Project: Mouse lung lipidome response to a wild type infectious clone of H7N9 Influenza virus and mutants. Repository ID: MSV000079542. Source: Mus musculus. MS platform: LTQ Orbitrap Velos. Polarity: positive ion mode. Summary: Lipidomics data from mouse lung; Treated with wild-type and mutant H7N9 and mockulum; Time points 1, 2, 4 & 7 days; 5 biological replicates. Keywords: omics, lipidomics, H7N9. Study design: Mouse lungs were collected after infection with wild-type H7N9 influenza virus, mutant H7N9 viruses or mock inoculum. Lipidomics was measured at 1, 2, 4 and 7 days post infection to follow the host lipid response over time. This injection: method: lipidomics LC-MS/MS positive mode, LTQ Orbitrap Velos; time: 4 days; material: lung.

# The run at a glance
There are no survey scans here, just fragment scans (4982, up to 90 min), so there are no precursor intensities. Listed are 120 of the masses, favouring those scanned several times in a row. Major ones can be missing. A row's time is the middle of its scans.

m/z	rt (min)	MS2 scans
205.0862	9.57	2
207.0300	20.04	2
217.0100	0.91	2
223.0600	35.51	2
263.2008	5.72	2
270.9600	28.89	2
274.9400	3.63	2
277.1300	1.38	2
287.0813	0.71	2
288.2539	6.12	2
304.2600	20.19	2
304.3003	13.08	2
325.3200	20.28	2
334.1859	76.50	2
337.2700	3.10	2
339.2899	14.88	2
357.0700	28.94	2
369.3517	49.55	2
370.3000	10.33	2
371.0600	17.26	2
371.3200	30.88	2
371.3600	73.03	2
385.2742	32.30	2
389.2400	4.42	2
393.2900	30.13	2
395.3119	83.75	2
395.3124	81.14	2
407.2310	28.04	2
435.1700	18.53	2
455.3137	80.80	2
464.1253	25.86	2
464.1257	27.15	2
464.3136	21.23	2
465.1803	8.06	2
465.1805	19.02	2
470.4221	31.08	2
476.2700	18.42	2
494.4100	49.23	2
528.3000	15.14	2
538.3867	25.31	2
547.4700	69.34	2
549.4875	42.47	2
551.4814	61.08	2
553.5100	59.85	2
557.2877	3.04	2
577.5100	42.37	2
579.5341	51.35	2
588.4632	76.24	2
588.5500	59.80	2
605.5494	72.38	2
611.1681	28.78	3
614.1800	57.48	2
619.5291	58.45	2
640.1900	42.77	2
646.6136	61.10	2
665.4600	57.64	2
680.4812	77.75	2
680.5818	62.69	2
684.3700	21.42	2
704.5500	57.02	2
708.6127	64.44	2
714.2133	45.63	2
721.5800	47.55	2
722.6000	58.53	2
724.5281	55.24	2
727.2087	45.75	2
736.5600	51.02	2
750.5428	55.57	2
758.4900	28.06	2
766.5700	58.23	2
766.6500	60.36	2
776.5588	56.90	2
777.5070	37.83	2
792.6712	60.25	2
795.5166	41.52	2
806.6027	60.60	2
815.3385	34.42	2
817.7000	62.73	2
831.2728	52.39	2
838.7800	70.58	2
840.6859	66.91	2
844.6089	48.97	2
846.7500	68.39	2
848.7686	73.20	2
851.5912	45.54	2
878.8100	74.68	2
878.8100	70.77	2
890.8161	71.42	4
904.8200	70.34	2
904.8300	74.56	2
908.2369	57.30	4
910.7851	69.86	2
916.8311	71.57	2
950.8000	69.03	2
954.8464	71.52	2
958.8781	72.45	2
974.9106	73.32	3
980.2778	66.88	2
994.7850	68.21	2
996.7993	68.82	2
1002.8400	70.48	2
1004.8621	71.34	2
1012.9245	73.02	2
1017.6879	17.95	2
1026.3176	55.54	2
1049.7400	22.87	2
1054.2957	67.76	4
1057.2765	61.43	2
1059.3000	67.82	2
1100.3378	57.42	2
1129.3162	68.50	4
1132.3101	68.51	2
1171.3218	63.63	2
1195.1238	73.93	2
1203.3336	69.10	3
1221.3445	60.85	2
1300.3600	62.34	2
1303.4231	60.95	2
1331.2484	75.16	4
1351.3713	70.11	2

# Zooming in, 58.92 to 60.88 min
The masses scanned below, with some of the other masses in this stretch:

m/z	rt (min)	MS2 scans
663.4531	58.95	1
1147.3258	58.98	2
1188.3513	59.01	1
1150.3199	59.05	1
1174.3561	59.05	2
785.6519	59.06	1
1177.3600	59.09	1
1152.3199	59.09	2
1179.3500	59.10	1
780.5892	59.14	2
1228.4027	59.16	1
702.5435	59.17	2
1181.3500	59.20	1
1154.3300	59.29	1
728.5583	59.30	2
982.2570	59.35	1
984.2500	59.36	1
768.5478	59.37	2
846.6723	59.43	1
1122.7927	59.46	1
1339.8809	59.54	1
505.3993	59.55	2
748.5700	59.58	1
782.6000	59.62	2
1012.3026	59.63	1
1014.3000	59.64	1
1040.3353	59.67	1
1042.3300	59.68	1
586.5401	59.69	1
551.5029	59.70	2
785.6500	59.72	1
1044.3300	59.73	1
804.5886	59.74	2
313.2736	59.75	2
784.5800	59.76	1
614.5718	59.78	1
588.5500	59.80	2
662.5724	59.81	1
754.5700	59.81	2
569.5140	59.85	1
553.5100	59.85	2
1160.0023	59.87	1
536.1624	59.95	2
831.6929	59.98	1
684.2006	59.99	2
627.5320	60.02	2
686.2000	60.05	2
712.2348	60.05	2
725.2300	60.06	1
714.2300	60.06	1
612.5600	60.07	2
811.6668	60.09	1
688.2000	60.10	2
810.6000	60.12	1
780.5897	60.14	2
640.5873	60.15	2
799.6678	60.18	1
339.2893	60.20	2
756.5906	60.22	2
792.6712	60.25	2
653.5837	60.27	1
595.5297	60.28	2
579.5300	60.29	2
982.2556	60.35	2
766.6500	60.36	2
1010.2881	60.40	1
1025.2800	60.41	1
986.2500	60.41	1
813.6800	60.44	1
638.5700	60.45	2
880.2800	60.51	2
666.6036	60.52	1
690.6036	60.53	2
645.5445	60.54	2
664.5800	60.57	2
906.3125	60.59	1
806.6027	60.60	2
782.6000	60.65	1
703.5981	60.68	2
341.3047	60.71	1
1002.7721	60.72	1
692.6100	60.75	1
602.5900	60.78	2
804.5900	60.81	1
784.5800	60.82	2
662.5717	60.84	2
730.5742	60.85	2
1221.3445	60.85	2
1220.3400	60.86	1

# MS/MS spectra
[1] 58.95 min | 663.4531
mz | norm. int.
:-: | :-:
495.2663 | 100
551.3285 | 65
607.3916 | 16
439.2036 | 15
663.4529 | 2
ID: Mass differences fit C4H8 to 607.3916. [M+H]+ of C42H63O4P, probably Tris(2,4-di-tert-butylphenyl)phosphate, CC(C)(C)c1ccc(OP(=O)(Oc2ccc(C(C)(C)C)cc2C(C)(C)C)Oc2ccc(C(C)(C)C)cc2C(C)(C)C)c(C(C)(C)C)c1.
Chance of each structure for C42H63O4P [M+H]+: Tris(2,4-di-tert-butylphenyl)phosphate, CC(C)(C)c1ccc(OP(=O)(Oc2ccc(C(C)(C)C)cc2C(C)(C)C)Oc2ccc(C(C)(C)C)cc2C(C)(C)C)c(C(C)(C)C)c1 (0.80); tris(3,5-ditert-butylphenyl) phosphate, CC(C)(C)c1cc(OP(=O)(Oc2cc(C(C)(C)C)cc(C(C)(C)C)c2)Oc2cc(C(C)(C)C)cc(C(C)(C)C)c2)cc(C(C)(C)C)c1 (0.04); something else (0.16)

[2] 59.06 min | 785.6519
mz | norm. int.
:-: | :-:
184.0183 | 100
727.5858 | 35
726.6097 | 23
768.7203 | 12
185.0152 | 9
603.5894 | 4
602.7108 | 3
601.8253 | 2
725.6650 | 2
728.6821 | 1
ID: Ion formula probably C45H90N2O6P+. A better scan would help confirm this.

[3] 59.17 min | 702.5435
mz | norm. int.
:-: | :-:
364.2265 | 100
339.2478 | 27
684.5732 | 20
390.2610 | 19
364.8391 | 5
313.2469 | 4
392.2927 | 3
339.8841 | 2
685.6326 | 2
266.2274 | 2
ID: Composition C39H77NO7P+; not identified further. A better scan would help confirm this.

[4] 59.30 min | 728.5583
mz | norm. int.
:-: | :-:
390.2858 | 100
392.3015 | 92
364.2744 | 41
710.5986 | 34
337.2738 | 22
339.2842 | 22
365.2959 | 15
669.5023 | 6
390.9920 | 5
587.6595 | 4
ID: Composition C41H79NO7P+; not identified further.

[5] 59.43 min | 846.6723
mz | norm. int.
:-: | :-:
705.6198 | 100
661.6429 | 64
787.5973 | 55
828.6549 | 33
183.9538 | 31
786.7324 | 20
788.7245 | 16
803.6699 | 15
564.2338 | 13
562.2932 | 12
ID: Mass differences fit HNCO to 803.6699, C3H9N to 787.5973.

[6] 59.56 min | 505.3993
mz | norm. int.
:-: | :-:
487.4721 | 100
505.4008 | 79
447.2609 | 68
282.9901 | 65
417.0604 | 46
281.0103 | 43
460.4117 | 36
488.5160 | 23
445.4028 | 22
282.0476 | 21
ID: Ion formula probably C30H53N2O4+. A better scan would help confirm this. Much of the strong signal is not assigned to this ion.

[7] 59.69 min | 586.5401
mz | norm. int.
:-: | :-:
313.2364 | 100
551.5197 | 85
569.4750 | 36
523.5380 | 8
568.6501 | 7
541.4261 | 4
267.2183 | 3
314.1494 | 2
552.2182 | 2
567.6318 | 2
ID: Ion formula probably C35H72NO5+. A better scan would help confirm this. Much of the strong signal is not assigned to this ion.

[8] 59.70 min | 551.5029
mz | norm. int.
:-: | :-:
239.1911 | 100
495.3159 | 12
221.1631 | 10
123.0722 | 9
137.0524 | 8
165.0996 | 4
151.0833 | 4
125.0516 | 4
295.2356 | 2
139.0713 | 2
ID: Composition C35H67O4+; not identified further. A better scan would help confirm this.

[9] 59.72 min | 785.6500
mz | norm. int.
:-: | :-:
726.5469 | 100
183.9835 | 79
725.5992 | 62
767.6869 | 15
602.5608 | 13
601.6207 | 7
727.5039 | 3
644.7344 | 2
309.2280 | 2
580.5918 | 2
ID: Ion formula probably C45H90N2O6P+. A better scan would help confirm this. Much of the strong signal is not assigned to this ion.

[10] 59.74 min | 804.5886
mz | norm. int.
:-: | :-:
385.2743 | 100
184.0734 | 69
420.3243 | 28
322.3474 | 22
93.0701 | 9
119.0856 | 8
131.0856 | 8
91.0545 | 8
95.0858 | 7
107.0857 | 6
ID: Fragment formulas: 420.3243 C22H47NO4P+, 385.2743 C25H37O3+, 322.3474 C22H44N+, 184.0734 C5H15NO4P+, 119.0856 C9H11+, 93.0701 C7H9+. Composition C47H83NO7P+; not identified further.

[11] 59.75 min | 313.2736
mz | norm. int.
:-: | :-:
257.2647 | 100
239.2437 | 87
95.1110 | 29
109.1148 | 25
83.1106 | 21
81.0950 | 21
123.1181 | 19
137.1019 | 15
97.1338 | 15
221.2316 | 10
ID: Composition C19H37O3+; not identified further. A better scan would help confirm this. Much of the strong signal is not assigned to this ion.

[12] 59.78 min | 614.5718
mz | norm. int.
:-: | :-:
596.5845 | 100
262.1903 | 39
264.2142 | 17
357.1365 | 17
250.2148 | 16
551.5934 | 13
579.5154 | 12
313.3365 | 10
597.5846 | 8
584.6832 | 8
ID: Ion formula probably C37H76NO5+. A better scan would help confirm this. Much of the strong signal is not assigned to this ion.

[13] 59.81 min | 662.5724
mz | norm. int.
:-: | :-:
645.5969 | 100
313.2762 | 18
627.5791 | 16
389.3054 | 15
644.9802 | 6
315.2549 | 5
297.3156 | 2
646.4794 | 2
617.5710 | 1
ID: Composition C41H76NO5+; not identified further. A better scan would help confirm this. Much of the strong signal is not assigned to this ion.

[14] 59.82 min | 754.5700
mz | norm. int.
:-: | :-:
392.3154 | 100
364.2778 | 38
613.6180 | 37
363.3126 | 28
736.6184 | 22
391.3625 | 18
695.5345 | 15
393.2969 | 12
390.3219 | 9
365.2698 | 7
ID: Composition C43H81NO7P+; not identified further. Likely class: Glycerophospholipids. A better scan would help confirm this.

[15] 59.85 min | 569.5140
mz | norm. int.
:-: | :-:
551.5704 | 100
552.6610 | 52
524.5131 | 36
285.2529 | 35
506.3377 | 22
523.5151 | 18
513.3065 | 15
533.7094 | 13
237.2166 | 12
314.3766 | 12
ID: Ion formula probably C35H69O5+. A better scan would help confirm this. Much of the strong signal is not assigned to this ion.

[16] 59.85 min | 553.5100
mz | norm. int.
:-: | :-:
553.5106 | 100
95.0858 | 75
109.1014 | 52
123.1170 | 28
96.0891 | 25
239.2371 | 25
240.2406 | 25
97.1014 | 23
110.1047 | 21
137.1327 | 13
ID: Fragments with one fitting formula: 137.1327 C10H17+, 123.1170 C9H15+, 109.1014 C8H13+, 97.1014 C7H13+, 95.0858 C7H11+. Formula candidates: C37H65N2O+, score 0.09.

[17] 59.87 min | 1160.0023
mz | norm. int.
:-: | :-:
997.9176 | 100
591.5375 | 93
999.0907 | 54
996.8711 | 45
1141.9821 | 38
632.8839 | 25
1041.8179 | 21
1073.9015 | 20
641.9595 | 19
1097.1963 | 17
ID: Ion formula probably C70H136NaO10+. This ion alone may not settle the call.

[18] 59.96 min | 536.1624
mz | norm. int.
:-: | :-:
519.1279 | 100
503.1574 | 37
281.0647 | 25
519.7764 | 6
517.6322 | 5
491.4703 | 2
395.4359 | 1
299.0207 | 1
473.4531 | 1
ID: Reads as siloxane background ion. A better scan would help confirm this.

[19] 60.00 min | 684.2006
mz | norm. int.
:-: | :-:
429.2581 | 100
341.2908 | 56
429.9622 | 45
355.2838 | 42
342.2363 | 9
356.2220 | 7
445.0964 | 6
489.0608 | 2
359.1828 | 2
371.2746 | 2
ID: Reads as siloxane background ion. A better scan would help confirm this.

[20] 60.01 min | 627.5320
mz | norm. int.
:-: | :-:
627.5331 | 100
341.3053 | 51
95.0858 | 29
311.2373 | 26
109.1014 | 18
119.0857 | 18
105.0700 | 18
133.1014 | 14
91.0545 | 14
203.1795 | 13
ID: Ion C41H71O4+, likely [M+H-H2O]+ of C41H72O5; structure open. Likely class: Glycerolipids.

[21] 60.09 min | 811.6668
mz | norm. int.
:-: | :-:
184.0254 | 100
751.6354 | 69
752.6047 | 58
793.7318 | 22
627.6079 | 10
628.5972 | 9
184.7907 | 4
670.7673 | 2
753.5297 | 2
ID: Ion formula probably C45H93N2NaO6P+. A better scan would help confirm this.

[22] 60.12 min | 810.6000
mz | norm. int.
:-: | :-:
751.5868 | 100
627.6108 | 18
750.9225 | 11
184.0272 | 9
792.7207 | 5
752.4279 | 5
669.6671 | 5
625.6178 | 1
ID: Ion C46H85NO8P+, likely [M+H]+ of C46H84NO8P; structure open. Likely class: Glycerophospholipids.

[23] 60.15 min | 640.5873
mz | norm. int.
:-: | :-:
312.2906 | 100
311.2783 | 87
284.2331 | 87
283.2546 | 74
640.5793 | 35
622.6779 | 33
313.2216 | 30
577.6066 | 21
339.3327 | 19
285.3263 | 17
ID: Composition C39H78NO5+; not identified further. A better scan would help confirm this.

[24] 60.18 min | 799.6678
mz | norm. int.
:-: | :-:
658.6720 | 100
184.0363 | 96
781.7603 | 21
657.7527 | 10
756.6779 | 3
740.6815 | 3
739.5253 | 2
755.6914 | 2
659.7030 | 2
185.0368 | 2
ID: Likely the lipid PE-Cer 44:2;O2 (C46H91N2O6P, [M+H]+). A better scan would help confirm this.

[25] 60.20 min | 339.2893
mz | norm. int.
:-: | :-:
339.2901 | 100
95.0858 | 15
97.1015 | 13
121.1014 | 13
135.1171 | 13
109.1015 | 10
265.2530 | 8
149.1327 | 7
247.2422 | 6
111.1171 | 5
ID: Ion C21H39O3+, likely [M+H-H2O]+ of C21H40O4; structure open.

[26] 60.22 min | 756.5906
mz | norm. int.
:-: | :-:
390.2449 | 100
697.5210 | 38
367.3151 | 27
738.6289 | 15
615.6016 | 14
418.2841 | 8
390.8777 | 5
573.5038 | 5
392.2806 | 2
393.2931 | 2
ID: Mass differences fit C3H9N to 697.5210. Composition C43H83NO7P+; not identified further. A better scan would help confirm this.

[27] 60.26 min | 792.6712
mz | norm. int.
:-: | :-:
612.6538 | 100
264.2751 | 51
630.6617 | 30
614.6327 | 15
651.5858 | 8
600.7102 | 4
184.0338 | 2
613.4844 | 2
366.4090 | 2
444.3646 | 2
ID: Composition C48H90NO7+; not identified further. A better scan would help confirm this.

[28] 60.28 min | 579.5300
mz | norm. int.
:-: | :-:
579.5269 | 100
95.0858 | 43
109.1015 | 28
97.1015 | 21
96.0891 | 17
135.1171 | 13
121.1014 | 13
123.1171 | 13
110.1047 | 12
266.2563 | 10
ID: Fragments with one fitting formula: 135.1171 C10H15+, 121.1014 C9H13+, 109.1015 C8H13+, 97.1015 C7H13+, 95.0858 C7H11+.

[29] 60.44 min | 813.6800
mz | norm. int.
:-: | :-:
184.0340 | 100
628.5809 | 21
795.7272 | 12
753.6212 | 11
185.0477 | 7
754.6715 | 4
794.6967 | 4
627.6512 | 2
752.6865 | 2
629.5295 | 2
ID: Ion formula probably C47H94N2O6P+. This ion alone may not settle the call. Much of the strong signal is not assigned to this ion.

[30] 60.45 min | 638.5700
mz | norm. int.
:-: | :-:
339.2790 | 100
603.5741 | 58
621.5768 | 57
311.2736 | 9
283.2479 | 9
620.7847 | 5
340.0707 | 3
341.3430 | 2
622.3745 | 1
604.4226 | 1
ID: Composition C39H76NO5+; not identified further. A better scan would help confirm this. Much of the strong signal is not assigned to this ion.

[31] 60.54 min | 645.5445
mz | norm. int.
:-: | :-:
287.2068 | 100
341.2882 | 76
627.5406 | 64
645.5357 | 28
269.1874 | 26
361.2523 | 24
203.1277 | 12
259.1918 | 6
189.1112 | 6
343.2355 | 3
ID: Composition C41H73O5+; not identified further. A better scan would help confirm this.

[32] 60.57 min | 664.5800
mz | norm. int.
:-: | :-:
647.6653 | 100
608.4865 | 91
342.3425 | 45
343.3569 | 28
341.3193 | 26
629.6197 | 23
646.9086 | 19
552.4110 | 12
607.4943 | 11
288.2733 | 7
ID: Ion formula probably C41H76NO5+. The selected precursor is its M+2 isotope peak.

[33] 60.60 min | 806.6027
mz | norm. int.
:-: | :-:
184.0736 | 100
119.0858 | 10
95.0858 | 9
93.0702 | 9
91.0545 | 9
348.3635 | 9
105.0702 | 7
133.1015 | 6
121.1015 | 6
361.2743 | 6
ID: Ion formula probably C47H85NO7P+.

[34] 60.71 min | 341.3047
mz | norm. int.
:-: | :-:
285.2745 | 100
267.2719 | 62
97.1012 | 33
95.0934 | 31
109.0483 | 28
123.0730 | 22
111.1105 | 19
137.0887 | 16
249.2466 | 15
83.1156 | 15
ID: Ion formula probably C21H41O3+. Much of the strong signal is not assigned to this ion.

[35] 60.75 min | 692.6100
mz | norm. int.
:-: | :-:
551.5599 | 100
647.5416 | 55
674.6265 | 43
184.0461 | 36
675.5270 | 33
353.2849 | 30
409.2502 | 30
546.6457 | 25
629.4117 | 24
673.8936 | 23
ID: Reads as inorganic or metal-containing ion.

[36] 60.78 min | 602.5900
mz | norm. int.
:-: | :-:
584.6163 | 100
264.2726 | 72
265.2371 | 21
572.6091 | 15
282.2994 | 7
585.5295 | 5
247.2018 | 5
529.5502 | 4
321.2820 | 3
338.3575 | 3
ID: Composition C40H76NO2+; not identified further. A better scan would help confirm this. Much of the strong signal is not assigned to this ion.

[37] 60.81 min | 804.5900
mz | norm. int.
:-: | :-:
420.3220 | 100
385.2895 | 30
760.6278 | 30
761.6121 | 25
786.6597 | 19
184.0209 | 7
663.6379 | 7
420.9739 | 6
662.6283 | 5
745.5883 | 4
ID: Composition C47H83NO7P+; not identified further. A better scan would help confirm this.

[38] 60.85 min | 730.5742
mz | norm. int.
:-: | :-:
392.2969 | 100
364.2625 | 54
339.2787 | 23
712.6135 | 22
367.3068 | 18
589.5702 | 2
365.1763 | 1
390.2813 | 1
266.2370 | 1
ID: Ion formula probably C41H81NO7P+. A better scan would help confirm this.

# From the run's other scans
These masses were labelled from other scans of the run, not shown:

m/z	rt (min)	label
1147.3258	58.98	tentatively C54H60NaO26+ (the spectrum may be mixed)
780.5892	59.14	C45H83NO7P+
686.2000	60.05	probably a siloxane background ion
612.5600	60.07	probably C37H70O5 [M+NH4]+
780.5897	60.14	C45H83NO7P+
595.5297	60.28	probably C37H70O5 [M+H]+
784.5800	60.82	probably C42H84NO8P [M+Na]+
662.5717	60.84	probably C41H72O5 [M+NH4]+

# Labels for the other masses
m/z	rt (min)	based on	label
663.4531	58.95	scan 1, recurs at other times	likely Tris(2,4-di-tert-butylphenyl)phosphate, C42H63O4P [M+H]+, usually a lab contaminant (perhaps background, or a peak's tail)
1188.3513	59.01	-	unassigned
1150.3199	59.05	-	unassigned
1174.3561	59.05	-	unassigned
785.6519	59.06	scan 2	tentatively C45H90N2O6P+
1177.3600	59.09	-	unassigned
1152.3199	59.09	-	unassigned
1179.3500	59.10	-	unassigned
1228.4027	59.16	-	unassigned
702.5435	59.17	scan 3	probably C39H77NO7P+
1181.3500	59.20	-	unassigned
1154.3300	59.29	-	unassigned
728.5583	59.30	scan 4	probably C41H79NO7P+
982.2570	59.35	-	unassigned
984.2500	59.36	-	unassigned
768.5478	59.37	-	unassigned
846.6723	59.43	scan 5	unassigned
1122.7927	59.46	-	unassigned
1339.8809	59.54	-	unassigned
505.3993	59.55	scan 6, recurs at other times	tentatively C30H53N2O4+ (the spectrum may be mixed) (perhaps background, or a peak's tail)
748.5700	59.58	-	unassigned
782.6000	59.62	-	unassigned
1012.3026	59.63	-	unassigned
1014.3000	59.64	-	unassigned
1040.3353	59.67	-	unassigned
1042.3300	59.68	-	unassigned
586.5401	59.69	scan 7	tentatively C35H72NO5+ (the spectrum may be mixed)
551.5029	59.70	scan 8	probably C35H67O4+
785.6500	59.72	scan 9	tentatively C45H90N2O6P+ (the spectrum may be mixed)
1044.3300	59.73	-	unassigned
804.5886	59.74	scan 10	C47H83NO7P+
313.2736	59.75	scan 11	probably C19H37O3+ (the spectrum may be mixed)
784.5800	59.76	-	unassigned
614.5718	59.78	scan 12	tentatively C37H76NO5+ (the spectrum may be mixed)
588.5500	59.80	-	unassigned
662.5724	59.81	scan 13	probably C41H76NO5+ (the spectrum may be mixed)
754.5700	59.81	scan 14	probably C43H81NO7P+
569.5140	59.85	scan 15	tentatively C35H69O5+ (the spectrum may be mixed)
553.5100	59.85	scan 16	unassigned
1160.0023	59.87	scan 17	tentatively C70H136NaO10+
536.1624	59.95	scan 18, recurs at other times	probably a siloxane background ion (perhaps background, or a peak's tail)
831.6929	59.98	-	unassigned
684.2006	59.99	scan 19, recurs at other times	probably a siloxane background ion (perhaps background, or a peak's tail)
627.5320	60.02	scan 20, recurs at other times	probably C41H72O5 [M+H-H2O]+ (perhaps background, or a peak's tail)
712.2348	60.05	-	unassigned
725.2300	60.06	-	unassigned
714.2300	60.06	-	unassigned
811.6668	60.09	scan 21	tentatively C45H93N2NaO6P+
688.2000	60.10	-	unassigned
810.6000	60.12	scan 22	probably C46H84NO8P [M+H]+
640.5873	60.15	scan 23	probably C39H78NO5+
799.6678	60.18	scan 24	likely PE-Cer 44:2;O2, C46H91N2O6P [M+H]+
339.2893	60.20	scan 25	probably C21H40O4 [M+H-H2O]+
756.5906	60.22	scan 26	probably C43H83NO7P+
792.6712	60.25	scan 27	probably C48H90NO7+
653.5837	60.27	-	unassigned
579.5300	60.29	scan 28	unassigned
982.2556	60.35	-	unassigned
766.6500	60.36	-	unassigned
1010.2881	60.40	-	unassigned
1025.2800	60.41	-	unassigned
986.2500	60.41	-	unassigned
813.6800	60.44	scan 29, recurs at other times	tentatively C47H94N2O6P+ (the spectrum may be mixed) (perhaps background, or a peak's tail)
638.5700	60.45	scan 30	probably C39H76NO5+ (the spectrum may be mixed)
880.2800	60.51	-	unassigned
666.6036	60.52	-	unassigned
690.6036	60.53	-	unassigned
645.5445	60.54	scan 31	probably C41H73O5+
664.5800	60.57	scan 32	perhaps an isotope peak of C41H76NO5+
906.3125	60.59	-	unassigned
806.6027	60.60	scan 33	tentatively C47H85NO7P+
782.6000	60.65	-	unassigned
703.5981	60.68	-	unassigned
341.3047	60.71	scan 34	tentatively C21H41O3+ (the spectrum may be mixed)
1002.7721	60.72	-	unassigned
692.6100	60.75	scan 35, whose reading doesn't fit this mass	unassigned
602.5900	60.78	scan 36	probably C40H76NO2+ (the spectrum may be mixed)
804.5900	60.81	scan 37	probably C47H83NO7P+
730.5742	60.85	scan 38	tentatively C41H81NO7P+
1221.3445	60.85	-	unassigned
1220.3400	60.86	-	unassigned